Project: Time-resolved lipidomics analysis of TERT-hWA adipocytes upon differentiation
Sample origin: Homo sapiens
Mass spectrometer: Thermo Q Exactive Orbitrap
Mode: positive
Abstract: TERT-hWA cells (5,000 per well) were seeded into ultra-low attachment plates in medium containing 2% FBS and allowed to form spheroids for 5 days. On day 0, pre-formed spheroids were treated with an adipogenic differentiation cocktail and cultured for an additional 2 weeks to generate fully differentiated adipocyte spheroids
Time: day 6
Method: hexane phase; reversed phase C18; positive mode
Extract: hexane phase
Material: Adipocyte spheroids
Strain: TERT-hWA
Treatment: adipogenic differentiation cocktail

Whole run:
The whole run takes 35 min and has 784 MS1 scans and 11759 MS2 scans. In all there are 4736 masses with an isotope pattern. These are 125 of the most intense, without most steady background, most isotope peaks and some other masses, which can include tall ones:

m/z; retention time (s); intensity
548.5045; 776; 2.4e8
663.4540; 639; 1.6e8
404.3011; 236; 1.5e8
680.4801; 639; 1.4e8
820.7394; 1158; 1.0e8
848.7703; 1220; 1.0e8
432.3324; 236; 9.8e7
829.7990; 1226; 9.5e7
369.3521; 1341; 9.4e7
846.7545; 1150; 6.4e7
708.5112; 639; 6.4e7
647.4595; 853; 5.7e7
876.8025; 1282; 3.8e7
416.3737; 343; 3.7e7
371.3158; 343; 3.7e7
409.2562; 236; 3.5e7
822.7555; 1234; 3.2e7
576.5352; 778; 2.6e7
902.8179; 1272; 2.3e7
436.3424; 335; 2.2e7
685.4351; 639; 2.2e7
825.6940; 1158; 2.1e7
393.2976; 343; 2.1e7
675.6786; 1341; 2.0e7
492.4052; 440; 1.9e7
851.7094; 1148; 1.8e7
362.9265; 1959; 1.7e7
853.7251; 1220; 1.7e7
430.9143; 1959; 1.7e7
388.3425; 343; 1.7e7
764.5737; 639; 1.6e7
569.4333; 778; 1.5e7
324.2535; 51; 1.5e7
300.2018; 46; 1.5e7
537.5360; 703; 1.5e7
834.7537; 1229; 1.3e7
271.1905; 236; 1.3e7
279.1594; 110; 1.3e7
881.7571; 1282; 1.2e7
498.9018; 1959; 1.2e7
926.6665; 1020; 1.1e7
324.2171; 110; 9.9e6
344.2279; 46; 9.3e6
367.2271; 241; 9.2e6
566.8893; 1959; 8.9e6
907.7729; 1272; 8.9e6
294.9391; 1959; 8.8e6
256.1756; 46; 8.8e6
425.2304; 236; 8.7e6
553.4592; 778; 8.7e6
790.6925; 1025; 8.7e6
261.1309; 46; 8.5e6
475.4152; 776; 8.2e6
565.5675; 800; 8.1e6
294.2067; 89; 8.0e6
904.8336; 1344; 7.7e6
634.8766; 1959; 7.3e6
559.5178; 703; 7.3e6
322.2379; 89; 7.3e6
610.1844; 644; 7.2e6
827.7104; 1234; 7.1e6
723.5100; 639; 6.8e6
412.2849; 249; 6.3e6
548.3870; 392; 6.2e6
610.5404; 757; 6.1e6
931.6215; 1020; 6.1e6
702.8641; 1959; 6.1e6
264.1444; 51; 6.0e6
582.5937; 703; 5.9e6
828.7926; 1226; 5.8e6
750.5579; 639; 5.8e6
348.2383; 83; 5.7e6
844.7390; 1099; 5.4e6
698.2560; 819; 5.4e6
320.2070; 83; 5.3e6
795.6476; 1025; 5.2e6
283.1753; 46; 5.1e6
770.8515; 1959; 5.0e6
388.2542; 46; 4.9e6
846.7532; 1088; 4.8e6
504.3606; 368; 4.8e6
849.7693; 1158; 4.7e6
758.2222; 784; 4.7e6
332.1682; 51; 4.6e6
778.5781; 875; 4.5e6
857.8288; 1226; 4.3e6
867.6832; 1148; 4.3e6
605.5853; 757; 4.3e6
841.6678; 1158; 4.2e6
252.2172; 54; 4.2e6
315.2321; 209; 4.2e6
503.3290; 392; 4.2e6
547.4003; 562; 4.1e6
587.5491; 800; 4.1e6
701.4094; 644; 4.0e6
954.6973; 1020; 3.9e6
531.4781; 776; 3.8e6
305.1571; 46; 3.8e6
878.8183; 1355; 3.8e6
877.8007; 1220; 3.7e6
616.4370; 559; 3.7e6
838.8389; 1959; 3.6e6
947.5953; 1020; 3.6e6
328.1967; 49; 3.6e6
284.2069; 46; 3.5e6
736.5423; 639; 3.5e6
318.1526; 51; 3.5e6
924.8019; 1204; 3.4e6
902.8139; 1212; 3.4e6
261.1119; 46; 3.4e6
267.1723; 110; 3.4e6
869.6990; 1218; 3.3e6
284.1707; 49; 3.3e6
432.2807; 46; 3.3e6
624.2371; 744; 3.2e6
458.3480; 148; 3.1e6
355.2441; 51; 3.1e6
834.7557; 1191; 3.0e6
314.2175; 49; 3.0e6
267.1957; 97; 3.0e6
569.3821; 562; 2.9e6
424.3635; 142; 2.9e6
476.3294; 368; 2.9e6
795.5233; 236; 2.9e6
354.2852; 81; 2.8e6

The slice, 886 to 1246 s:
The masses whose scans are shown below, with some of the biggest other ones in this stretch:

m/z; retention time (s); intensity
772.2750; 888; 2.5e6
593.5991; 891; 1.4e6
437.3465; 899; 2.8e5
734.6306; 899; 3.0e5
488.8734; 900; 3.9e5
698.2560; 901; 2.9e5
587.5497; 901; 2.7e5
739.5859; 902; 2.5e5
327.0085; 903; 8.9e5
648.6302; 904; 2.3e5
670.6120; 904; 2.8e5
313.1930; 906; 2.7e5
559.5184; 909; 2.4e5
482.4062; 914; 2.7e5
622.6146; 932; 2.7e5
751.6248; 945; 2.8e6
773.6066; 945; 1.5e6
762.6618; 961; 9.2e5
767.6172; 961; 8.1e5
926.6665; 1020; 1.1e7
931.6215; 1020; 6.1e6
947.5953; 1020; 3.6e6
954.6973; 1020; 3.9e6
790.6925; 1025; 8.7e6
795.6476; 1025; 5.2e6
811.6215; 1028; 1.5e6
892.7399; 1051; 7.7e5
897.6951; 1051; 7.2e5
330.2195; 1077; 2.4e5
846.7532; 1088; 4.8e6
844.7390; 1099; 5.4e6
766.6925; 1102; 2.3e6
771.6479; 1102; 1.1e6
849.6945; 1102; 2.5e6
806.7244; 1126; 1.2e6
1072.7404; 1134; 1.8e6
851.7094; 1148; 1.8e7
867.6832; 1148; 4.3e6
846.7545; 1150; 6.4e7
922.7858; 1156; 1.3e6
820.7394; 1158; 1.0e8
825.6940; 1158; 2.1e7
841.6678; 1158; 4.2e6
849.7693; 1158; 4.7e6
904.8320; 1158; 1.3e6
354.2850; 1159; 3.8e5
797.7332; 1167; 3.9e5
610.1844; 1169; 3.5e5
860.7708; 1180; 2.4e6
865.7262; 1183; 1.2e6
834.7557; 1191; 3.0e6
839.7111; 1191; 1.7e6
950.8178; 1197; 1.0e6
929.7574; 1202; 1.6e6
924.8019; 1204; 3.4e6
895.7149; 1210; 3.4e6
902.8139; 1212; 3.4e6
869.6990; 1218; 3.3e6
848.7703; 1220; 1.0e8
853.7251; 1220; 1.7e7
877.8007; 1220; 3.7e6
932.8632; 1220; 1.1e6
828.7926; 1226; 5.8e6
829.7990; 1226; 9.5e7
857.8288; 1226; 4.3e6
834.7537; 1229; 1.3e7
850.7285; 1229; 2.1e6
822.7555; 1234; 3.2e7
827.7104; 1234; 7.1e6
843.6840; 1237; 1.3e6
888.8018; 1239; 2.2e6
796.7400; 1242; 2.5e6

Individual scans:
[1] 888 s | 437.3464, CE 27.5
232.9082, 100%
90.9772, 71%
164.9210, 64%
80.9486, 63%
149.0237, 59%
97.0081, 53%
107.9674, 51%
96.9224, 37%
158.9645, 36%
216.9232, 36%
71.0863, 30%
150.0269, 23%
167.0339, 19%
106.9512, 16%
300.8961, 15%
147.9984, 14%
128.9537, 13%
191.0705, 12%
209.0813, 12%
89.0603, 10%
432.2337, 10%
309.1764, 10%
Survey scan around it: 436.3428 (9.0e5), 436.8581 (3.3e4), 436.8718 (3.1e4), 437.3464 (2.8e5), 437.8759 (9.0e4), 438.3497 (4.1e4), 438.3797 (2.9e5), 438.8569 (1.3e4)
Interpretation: The ion is C26H46NO4+. The selected precursor is its M+1 isotope peak.

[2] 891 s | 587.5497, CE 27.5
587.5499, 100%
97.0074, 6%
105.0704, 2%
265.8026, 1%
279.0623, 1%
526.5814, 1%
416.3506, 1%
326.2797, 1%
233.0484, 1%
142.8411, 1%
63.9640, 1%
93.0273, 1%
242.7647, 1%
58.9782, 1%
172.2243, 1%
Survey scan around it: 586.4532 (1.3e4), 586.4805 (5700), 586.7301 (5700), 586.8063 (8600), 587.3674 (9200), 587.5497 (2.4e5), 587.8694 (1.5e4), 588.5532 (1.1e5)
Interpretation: The ion is C36H72N2NaO2+. Another ion of the same compound would help confirm this.

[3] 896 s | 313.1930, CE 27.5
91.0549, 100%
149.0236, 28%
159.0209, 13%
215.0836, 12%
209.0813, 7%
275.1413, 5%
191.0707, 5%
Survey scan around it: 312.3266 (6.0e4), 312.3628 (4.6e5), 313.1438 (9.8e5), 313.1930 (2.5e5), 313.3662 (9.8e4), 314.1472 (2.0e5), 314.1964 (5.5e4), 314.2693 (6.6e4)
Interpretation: Small ions: 91.0549 C7H7+. Candidate ion formulas, none certain: C17H30O3P+, score 0.40. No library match. The spectrum may be mixed.

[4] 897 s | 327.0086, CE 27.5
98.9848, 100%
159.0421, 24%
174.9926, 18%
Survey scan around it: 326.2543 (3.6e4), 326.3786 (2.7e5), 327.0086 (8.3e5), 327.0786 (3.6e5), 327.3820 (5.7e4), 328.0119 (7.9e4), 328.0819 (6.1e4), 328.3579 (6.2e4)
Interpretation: Tentative composition C9H19Cl3O4P+.

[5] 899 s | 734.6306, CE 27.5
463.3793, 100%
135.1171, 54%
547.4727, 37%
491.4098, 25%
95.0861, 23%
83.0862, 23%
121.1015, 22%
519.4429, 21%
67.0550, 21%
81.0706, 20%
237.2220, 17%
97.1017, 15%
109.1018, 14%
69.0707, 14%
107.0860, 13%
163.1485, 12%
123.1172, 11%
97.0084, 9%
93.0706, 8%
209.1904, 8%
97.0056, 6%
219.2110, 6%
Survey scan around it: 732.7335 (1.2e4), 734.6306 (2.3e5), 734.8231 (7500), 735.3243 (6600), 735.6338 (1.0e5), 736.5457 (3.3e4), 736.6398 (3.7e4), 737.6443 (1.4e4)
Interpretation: [M+NH4]+ of TG 42:3, C45H80O6 (rule-based lipid annotation). Sum composition; the individual chains are not resolved.
Fragment ions:
  67.0550: C5H7+
  69.0707: C5H9+
  81.0706: C6H9+
  83.0862: C6H11+
  93.0706: C7H9+
  95.0861: C7H11+
  97.1017: C7H13+
  107.0860: C8H11+
  109.1018: C8H13+
  121.1015: C9H13+
  123.1172: C9H15+
  135.1171: C10H15+
  163.1485: C12H19+
  209.1904: C14H25O+
  219.2110: C16H27+
  237.2220: C16H29O+
  463.3793: C29H51O4+
  519.4429: C33H59O4+
  547.4727: C35H63O4+

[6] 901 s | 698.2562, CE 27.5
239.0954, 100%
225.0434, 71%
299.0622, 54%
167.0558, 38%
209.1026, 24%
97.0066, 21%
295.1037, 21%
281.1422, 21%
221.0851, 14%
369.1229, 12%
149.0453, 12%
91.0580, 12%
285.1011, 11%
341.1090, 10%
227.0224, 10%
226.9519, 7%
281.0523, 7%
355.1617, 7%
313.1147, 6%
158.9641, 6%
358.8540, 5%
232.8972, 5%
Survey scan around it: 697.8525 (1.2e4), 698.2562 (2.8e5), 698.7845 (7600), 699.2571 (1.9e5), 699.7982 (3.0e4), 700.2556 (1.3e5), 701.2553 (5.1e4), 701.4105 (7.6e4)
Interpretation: Likely siloxane background ion. (p = 0.95)

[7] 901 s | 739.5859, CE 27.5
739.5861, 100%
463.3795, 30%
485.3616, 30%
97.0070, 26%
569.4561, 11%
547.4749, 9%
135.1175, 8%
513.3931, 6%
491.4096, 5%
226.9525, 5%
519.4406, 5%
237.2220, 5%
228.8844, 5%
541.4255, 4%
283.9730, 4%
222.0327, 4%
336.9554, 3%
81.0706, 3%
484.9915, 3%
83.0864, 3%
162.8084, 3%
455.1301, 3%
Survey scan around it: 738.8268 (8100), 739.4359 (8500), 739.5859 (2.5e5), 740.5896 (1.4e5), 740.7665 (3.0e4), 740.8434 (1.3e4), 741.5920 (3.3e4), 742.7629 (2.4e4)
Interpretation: Elutes with scan 5, and the two masses fit one molecule, C45H80O6, as [M+NH4]+ there and [M+Na]+ here. That would make the ion C45H80NaO6+.
Fragment ions:
  81.0706: C6H9+
  83.0864: C6H11+
  135.1175: C10H15+
  237.2220: C16H29O+
  463.3795: C29H51O4+
  485.3616: C29H50NaO4+
  491.4096: C29H56NaO4+
  513.3931: C31H54NaO4+
  519.4406: C31H60NaO4+
  541.4255: C33H58NaO4+
  547.4749: C35H63O4+
  569.4561: C35H62NaO4+
  739.5861: C45H80NaO6+ precursor

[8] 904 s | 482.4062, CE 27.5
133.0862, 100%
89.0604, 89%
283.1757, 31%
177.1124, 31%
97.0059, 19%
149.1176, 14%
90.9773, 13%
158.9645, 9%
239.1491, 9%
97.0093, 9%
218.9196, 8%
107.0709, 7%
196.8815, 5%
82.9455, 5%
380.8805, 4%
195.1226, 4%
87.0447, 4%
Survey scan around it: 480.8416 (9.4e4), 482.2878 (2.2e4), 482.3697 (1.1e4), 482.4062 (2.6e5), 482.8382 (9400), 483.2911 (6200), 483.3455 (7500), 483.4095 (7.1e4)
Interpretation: Ion C25H56NO7+, likely [M+NH4]+ of C25H52O7; structure open. (p = 0.90).
Fragment ions:
  87.0447: C4H7O2+
  107.0709: C4H11O3+
  149.1176: C7H17O3+
  195.1226: C8H19O5+
  239.1491: C10H23O6+
  283.1757: C12H27O7+
Structure candidates for C25H52O7 [M+NH4]+, most likely first:
  0.27 CCCCCCCCCCCCCOCCOCCOCCOCCOCCOCCO
  0.08 CCCCCCCCCCCC(C)OCCOCCOCCOCCOCCOCCO (in silico)
  0.65 not listed

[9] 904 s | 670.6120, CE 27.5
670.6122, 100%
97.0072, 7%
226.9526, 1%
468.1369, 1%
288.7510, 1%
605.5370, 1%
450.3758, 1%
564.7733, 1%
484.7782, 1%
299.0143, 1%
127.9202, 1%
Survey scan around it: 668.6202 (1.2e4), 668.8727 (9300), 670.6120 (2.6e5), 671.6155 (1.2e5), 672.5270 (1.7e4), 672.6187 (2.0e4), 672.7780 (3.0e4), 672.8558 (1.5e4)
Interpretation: The ion is C42H81NNaO3+. Another ion of the same compound would help confirm this.

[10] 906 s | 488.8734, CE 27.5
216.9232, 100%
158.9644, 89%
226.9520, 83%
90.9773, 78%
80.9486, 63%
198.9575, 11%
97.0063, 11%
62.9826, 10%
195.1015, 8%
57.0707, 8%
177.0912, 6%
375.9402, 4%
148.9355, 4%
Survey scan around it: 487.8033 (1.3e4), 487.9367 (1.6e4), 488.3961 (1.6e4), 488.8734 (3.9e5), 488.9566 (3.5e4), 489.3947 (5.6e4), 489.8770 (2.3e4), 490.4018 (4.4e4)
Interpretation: Likely inorganic or metal-containing ion. (p = 0.80)

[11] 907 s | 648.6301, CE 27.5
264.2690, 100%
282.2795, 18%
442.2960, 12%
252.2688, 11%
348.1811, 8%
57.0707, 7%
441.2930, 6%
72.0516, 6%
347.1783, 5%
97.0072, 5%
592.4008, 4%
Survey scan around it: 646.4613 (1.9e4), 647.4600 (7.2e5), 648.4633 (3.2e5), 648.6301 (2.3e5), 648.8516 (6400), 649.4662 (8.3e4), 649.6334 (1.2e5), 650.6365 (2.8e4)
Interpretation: Ion C42H82NO3+, likely [M+H]+ of C42H81NO3; structure open. (p = 0.97).
Fragment ions:
  57.0707: C4H9+
  252.2688: C17H34N+
  264.2690: C18H34N+
  282.2795: C18H36NO+

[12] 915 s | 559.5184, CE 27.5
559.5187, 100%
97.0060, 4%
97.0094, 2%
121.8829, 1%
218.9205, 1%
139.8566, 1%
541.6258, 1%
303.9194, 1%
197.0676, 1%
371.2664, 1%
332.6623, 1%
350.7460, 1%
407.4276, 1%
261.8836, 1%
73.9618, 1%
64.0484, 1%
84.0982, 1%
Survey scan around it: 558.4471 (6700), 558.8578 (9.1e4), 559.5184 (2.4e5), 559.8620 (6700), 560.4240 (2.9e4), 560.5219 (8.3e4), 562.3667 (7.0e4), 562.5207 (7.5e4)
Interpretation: The ion is C34H68N2NaO2+. Another ion of the same compound would help confirm this.

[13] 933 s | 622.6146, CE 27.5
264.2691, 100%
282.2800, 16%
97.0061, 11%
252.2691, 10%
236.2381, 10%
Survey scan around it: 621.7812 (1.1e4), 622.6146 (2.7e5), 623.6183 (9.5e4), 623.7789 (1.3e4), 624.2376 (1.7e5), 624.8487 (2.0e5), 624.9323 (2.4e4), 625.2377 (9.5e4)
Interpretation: Lipid: Cer 18:1;O2/22:0 (C40H79NO3, [M+H]+).
Fragment ions:
  236.2381: C16H30N+
  252.2691: C17H34N+
  264.2691: C18H34N+
  282.2800: C18H36NO+

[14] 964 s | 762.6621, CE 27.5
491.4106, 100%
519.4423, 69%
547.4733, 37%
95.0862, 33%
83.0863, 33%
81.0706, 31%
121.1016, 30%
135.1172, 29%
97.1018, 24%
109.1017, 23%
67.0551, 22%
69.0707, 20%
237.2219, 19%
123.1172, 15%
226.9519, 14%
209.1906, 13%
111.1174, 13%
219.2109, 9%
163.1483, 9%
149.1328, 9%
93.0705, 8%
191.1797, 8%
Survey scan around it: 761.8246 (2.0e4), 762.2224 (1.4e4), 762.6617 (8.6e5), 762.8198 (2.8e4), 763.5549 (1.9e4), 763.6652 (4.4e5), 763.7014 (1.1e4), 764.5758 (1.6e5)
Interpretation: triacylglycerol; TG 44:3; C47H84O6; [M+NH4]+.
Fragment ions:
  67.0551: C5H7+
  69.0707: C5H9+
  81.0706: C6H9+
  83.0863: C6H11+
  93.0705: C7H9+
  95.0862: C7H11+
  97.1018: C7H13+
  109.1017: C8H13+
  111.1174: C8H15+
  121.1016: C9H13+
  123.1172: C9H15+
  135.1172: C10H15+
  149.1328: C11H17+
  163.1483: C12H19+
  191.1797: C14H23+
  209.1906: C14H25O+
  219.2109: C16H27+
  237.2219: C16H29O+
  491.4106: C31H55O4+
  519.4423: C33H59O4+
  547.4733: C35H63O4+

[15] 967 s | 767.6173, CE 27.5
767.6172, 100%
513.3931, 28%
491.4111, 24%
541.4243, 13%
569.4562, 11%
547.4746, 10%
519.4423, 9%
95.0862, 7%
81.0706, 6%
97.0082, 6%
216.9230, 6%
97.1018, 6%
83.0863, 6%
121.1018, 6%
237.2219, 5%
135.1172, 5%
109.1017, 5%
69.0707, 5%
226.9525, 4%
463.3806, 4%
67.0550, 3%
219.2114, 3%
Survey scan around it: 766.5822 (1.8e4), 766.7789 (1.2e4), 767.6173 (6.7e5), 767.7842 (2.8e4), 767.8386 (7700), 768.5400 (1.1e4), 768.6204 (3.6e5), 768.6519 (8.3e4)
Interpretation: Elutes with scan 14, and together they fit one molecule, C47H84O6, as [M+NH4]+ there and [M+Na]+ here. So this ion is probably C47H84NaO6+.
Fragment ions:
  67.0550: C5H7+
  69.0707: C5H9+
  81.0706: C6H9+
  83.0863: C6H11+
  95.0862: C7H11+
  97.1018: C7H13+
  109.1017: C8H13+
  121.1018: C9H13+
  135.1172: C10H15+
  219.2114: C16H27+
  237.2219: C16H29O+
  463.3806: C29H51O4+
  491.4111: C31H55O4+
  513.3931: C31H54NaO4+
  541.4243: C33H58NaO4+
  547.4746: C35H63O4+
  569.4562: C35H62NaO4+
  767.6172: C47H84NaO6+ precursor

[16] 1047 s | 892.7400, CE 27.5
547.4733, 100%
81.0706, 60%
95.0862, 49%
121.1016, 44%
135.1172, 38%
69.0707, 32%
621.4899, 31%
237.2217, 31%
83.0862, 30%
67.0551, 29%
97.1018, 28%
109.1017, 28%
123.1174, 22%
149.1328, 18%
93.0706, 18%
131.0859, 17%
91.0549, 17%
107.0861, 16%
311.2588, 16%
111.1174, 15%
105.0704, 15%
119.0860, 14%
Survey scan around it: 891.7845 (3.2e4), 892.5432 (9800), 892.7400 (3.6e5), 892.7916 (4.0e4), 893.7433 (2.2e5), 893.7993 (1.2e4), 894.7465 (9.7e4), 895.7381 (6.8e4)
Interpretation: triacylglycerol; TG 54:8; C57H94O6; [M+NH4]+.
Fragment ions:
  67.0551: C5H7+
  69.0707: C5H9+
  81.0706: C6H9+
  83.0862: C6H11+
  91.0549: C7H7+
  93.0706: C7H9+
  95.0862: C7H11+
  97.1018: C7H13+
  105.0704: C8H9+
  107.0861: C8H11+
  109.1017: C8H13+
  111.1174: C8H15+
  119.0860: C9H11+
  121.1016: C9H13+
  123.1174: C9H15+
  131.0859: C10H11+
  135.1172: C10H15+
  149.1328: C11H17+
  237.2217: C16H29O+
  311.2588: C19H35O3+
  547.4733: C35H63O4+
  621.4899: C41H65O4+

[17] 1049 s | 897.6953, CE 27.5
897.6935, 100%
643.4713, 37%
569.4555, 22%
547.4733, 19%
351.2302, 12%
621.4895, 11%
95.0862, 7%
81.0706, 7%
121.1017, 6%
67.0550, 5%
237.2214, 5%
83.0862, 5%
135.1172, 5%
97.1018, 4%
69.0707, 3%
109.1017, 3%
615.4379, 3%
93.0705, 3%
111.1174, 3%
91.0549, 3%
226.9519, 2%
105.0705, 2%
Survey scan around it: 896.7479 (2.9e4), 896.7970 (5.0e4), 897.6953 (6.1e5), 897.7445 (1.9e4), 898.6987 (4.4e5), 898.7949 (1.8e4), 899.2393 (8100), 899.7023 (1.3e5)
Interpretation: Elutes with scan 16, and the two masses fit one molecule, C57H94O6, as [M+NH4]+ there and [M+Na]+ here. So this ion is probably C57H94NaO6+.
Fragment ions:
  67.0550: C5H7+
  69.0707: C5H9+
  81.0706: C6H9+
  83.0862: C6H11+
  91.0549: C7H7+
  93.0705: C7H9+
  95.0862: C7H11+
  97.1018: C7H13+
  105.0705: C8H9+
  109.1017: C8H13+
  111.1174: C8H15+
  121.1017: C9H13+
  135.1172: C10H15+
  237.2214: C16H29O+
  351.2302: C22H32NaO2+
  569.4555: C35H62NaO4+
  643.4713: C41H64NaO4+
  897.6935: C57H94NaO6+ precursor

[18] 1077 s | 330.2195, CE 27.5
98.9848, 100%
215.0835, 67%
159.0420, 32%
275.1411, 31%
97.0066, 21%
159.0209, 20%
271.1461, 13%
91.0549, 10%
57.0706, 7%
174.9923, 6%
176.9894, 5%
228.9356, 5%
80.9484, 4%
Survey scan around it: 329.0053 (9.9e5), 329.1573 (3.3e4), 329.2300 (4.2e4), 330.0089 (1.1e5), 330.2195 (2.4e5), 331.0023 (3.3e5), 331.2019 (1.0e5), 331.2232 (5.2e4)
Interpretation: Precursor loses C3H9N to 271.1461. Small ions: 91.0549 C7H7+, 57.0706 C4H9+. Formula: undetermined. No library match.

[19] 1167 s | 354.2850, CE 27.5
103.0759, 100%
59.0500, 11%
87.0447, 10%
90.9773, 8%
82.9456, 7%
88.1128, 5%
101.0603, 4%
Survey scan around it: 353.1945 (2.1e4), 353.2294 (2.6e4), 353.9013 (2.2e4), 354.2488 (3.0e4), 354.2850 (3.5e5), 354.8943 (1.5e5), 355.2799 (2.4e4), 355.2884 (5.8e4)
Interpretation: Tentatively CCCCOCCOCCOCOCCOCCOCCCC (C17H36O6, [M+NH4]+). (p = 0.61).
Fragment ions:
  59.0500: C3H7O+
  87.0447: C4H7O2+
  101.0603: C5H9O2+
  103.0759: C5H11O2+
Structure candidates for C17H36O6 [M+NH4]+, most likely first:
  0.61 CCCCOCCOCCOCOCCOCCOCCCC
  0.39 not listed

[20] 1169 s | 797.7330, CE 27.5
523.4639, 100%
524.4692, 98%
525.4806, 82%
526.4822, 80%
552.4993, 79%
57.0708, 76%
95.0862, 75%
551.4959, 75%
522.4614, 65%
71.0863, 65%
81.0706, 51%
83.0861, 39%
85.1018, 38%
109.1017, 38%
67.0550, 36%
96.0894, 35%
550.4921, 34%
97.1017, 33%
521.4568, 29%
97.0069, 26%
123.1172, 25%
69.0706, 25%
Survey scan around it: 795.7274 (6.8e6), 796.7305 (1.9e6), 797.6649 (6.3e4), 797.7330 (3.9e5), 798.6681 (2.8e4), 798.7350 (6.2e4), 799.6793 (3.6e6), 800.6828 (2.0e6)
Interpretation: Small ions: 123.1172 C9H15+, 109.1017 C8H13+, 97.1017 C7H13+, 95.0862 C7H11+, 85.1018 C6H13+, 83.0861 C6H11+, 81.0706 C6H9+, 71.0863 C5H11+, 69.0706 C5H9+, 67.0550 C5H7+. Formula: undetermined. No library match.

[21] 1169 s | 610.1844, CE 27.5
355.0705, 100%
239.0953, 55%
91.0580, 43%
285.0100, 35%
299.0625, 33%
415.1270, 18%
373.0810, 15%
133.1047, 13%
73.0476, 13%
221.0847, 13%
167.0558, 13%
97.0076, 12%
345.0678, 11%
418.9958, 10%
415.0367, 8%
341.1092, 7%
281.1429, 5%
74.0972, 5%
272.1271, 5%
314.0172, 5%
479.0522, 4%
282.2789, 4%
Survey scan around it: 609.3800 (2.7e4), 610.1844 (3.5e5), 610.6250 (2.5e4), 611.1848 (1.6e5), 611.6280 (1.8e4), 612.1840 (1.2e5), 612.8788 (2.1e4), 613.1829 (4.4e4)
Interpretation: Likely siloxane background ion. (p = 0.95)

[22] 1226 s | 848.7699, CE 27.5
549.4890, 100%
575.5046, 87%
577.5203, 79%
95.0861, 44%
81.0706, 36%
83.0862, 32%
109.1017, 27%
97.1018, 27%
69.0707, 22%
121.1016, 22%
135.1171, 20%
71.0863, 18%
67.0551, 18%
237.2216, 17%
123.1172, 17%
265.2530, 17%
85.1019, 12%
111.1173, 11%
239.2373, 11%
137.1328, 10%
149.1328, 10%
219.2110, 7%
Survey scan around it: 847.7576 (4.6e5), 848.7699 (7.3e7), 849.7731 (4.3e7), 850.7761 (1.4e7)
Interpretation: Level 3: TG 50:2 | C53H98O6 | [M+NH4]+.
Fragment ions:
  67.0551: C5H7+
  69.0707: C5H9+
  71.0863: C5H11+
  81.0706: C6H9+
  83.0862: C6H11+
  85.1019: C6H13+
  95.0861: C7H11+
  97.1018: C7H13+
  109.1017: C8H13+
  111.1173: C8H15+
  121.1016: C9H13+
  123.1172: C9H15+
  135.1171: C10H15+
  137.1328: C10H17+
  149.1328: C11H17+
  219.2110: C16H27+
  237.2216: C16H29O+
  239.2373: C16H31O+
  265.2530: C18H33O+
  549.4890: C35H65O4+
  575.5046: C37H67O4+
  577.5203: C37H69O4+

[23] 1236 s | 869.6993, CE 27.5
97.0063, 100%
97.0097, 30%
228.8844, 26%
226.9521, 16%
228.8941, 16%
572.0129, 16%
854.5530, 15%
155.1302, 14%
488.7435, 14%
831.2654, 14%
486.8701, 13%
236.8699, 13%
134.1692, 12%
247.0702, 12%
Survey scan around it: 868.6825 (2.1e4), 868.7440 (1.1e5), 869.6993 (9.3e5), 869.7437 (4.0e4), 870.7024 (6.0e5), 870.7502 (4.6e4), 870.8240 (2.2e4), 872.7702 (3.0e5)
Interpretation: Elutes with scan 22, and the two masses fit one molecule, C53H98O6, as [M+NH4]+ there and [M+K]+ here. That would make the ion C53H98KO6+.

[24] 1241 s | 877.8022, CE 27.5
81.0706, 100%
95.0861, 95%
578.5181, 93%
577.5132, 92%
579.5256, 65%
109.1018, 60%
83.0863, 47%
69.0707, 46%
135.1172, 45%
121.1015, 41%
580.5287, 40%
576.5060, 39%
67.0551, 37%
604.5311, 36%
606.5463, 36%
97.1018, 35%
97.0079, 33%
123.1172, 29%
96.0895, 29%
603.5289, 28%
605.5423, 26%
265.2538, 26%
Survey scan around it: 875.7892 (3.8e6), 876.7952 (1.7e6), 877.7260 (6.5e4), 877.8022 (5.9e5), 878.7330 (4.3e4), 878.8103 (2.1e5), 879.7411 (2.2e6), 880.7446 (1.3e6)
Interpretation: Small ions: 135.1172 C10H15+, 123.1172 C9H15+, 121.1015 C9H13+, 109.1018 C8H13+, 97.1018 C7H13+, 95.0861 C7H11+, 83.0863 C6H11+, 81.0706 C6H9+, 67.0551 C5H7+. Formula: undetermined. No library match.

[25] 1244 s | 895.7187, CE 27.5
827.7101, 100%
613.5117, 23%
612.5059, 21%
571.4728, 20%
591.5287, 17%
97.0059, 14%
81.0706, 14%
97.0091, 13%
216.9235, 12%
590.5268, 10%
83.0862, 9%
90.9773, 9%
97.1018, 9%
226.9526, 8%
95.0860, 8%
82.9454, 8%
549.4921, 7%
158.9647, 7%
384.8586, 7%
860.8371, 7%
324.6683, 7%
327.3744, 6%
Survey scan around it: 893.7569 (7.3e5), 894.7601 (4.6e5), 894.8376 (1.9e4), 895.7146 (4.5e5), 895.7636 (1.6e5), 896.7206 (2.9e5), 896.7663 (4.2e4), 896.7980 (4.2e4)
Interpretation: Tentative composition C55H100KO6+. Another ion of the same compound would help confirm this.

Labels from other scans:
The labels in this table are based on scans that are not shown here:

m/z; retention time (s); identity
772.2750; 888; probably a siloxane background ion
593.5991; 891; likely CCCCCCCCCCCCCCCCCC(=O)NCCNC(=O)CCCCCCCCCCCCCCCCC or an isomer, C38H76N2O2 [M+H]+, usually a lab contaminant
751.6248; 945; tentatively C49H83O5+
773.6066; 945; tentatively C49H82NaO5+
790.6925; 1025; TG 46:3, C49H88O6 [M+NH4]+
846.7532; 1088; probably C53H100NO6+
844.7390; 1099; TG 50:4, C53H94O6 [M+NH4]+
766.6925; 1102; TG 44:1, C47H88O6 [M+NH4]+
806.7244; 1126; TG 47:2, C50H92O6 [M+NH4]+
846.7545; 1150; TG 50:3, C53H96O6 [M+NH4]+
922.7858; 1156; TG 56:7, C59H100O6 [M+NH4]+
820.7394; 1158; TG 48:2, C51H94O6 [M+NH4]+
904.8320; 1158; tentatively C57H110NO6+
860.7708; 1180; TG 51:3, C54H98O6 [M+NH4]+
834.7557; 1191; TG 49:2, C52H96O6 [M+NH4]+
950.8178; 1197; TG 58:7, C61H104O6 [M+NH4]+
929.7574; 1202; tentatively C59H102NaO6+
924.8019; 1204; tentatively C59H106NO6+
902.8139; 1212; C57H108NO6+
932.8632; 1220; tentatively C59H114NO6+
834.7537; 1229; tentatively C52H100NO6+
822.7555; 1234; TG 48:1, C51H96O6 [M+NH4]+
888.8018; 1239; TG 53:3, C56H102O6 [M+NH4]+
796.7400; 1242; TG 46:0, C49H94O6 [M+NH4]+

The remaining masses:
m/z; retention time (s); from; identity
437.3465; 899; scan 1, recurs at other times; perhaps an isotope peak of C26H46NO4+ (perhaps background, or a peak's tail)
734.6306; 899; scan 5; TG 42:3, C45H80O6 [M+NH4]+
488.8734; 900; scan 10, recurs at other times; probably an inorganic or metal-containing ion (perhaps background, or a peak's tail)
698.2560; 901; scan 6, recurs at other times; probably a siloxane background ion (perhaps background, or a peak's tail)
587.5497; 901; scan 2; probably C36H72N2NaO2+
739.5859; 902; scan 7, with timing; probably [M+Na]+ of the molecule that gives 734.6306 (TG 42:3)
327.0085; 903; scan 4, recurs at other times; tentatively C9H19Cl3O4P+ (perhaps background, or a peak's tail)
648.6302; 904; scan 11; probably C42H81NO3 [M+H]+
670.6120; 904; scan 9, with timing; probably [M+Na]+ of the molecule that gives 648.6302 (C42H81NO3)
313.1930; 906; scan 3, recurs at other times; unassigned (perhaps background, or a peak's tail)
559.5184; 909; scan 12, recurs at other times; probably C34H68N2NaO2+ (perhaps background, or a peak's tail)
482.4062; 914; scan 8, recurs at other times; probably C25H52O7 [M+NH4]+ (perhaps background, or a peak's tail)
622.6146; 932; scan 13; Cer 18:1;O2/22:0, C40H79NO3 [M+H]+
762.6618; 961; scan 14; TG 44:3, C47H84O6 [M+NH4]+
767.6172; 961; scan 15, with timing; probably [M+Na]+ of the molecule that gives 762.6618 (TG 44:3)
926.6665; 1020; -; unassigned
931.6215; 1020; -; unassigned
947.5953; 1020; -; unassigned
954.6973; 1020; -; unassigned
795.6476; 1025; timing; probably [M+Na]+ of the molecule that gives 790.6925 (TG 46:3)
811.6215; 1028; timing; probably [M+K]+ of the molecule that gives 790.6925 (TG 46:3)
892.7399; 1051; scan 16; TG 54:8, C57H94O6 [M+NH4]+
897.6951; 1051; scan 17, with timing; probably [M+Na]+ of the molecule that gives 892.7399 (TG 54:8)
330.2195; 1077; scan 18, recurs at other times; unassigned (perhaps background, or a peak's tail)
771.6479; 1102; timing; probably [M+Na]+ of the molecule that gives 766.6925 (TG 44:1)
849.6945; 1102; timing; probably [M+Na]+ of the molecule that gives 844.7390 (TG 50:4)
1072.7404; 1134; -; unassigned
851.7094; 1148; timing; probably [M+Na]+ of the molecule that gives 846.7545 (TG 50:3)
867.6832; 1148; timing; probably [M+K]+ of the molecule that gives 846.7545 (TG 50:3)
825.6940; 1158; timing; probably [M+Na]+ of the molecule that gives 820.7394 (TG 48:2)
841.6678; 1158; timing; probably [M+K]+ of the molecule that gives 820.7394 (TG 48:2)
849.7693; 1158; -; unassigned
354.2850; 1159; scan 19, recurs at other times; tentatively CCCCOCCOCCOCOCCOCCOCCCC, C17H36O6 [M+NH4]+, usually a lab contaminant (perhaps background, or a peak's tail)
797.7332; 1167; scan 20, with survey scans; probably an isotope peak of 794.7241
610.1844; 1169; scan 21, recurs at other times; probably a siloxane background ion (perhaps background, or a peak's tail)
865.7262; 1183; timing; probably [M+Na]+ of the molecule that gives 860.7708 (TG 51:3)
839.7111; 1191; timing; probably [M+Na]+ of the molecule that gives 834.7557 (TG 49:2)
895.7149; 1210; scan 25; tentatively C55H100KO6+
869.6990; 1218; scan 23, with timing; probably [M+K]+ of the molecule that gives 848.7703 (TG 50:2)
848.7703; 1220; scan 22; TG 50:2, C53H98O6 [M+NH4]+
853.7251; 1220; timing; probably [M+Na]+ of the molecule that gives 848.7703 (TG 50:2)
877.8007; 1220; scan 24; unassigned
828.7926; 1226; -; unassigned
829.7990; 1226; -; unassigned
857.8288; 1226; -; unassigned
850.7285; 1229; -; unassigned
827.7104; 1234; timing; probably [M+Na]+ of the molecule that gives 822.7555 (TG 48:1)
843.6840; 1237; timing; probably [M+K]+ of the molecule that gives 822.7555 (TG 48:1)

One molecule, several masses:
- At 899 s, 2 masses probably come from one molecule, TG 42:3 (C45H80O6): 734.6306 [M+NH4]+ and 739.5859 [M+Na]+.
- At 904 s, 2 masses probably come from one molecule, C42H81NO3: 648.6302 [M+H]+ and 670.6120 [M+Na]+.
- At 961 s, 2 masses probably come from one molecule, TG 44:3 (C47H84O6): 762.6618 [M+NH4]+ and 767.6172 [M+Na]+.
- At 1025 s, 3 masses probably come from one molecule, TG 46:3 (C49H88O6): 790.6925 [M+NH4]+, 795.6476 [M+Na]+ and 811.6215 [M+K]+.
- At 1051 s, 2 masses probably come from one molecule, TG 54:8 (C57H94O6): 892.7399 [M+NH4]+ and 897.6951 [M+Na]+.
- At 1099 s, 2 masses probably come from one molecule, TG 50:4 (C53H94O6): 844.7390 [M+NH4]+ and 849.6945 [M+Na]+.
- At 1102 s, 2 masses probably come from one molecule, TG 44:1 (C47H88O6): 766.6925 [M+NH4]+ and 771.6479 [M+Na]+.
- At 1150 s, 3 masses probably come from one molecule, TG 50:3 (C53H96O6): 846.7545 [M+NH4]+, 851.7094 [M+Na]+ and 867.6832 [M+K]+.
- At 1158 s, 3 masses probably come from one molecule, TG 48:2 (C51H94O6): 820.7394 [M+NH4]+, 825.6940 [M+Na]+ and 841.6678 [M+K]+.
- At 1180 s, 2 masses probably come from one molecule, TG 51:3 (C54H98O6): 860.7708 [M+NH4]+ and 865.7262 [M+Na]+.
- At 1191 s, 2 masses probably come from one molecule, TG 49:2 (C52H96O6): 834.7557 [M+NH4]+ and 839.7111 [M+Na]+.
- At 1220 s, 3 masses probably come from one molecule, TG 50:2 (C53H98O6): 848.7703 [M+NH4]+, 853.7251 [M+Na]+ and 869.6990 [M+K]+.
- At 1234 s, 3 masses probably come from one molecule, TG 48:1 (C51H96O6): 822.7555 [M+NH4]+, 827.7104 [M+Na]+ and 843.6840 [M+K]+.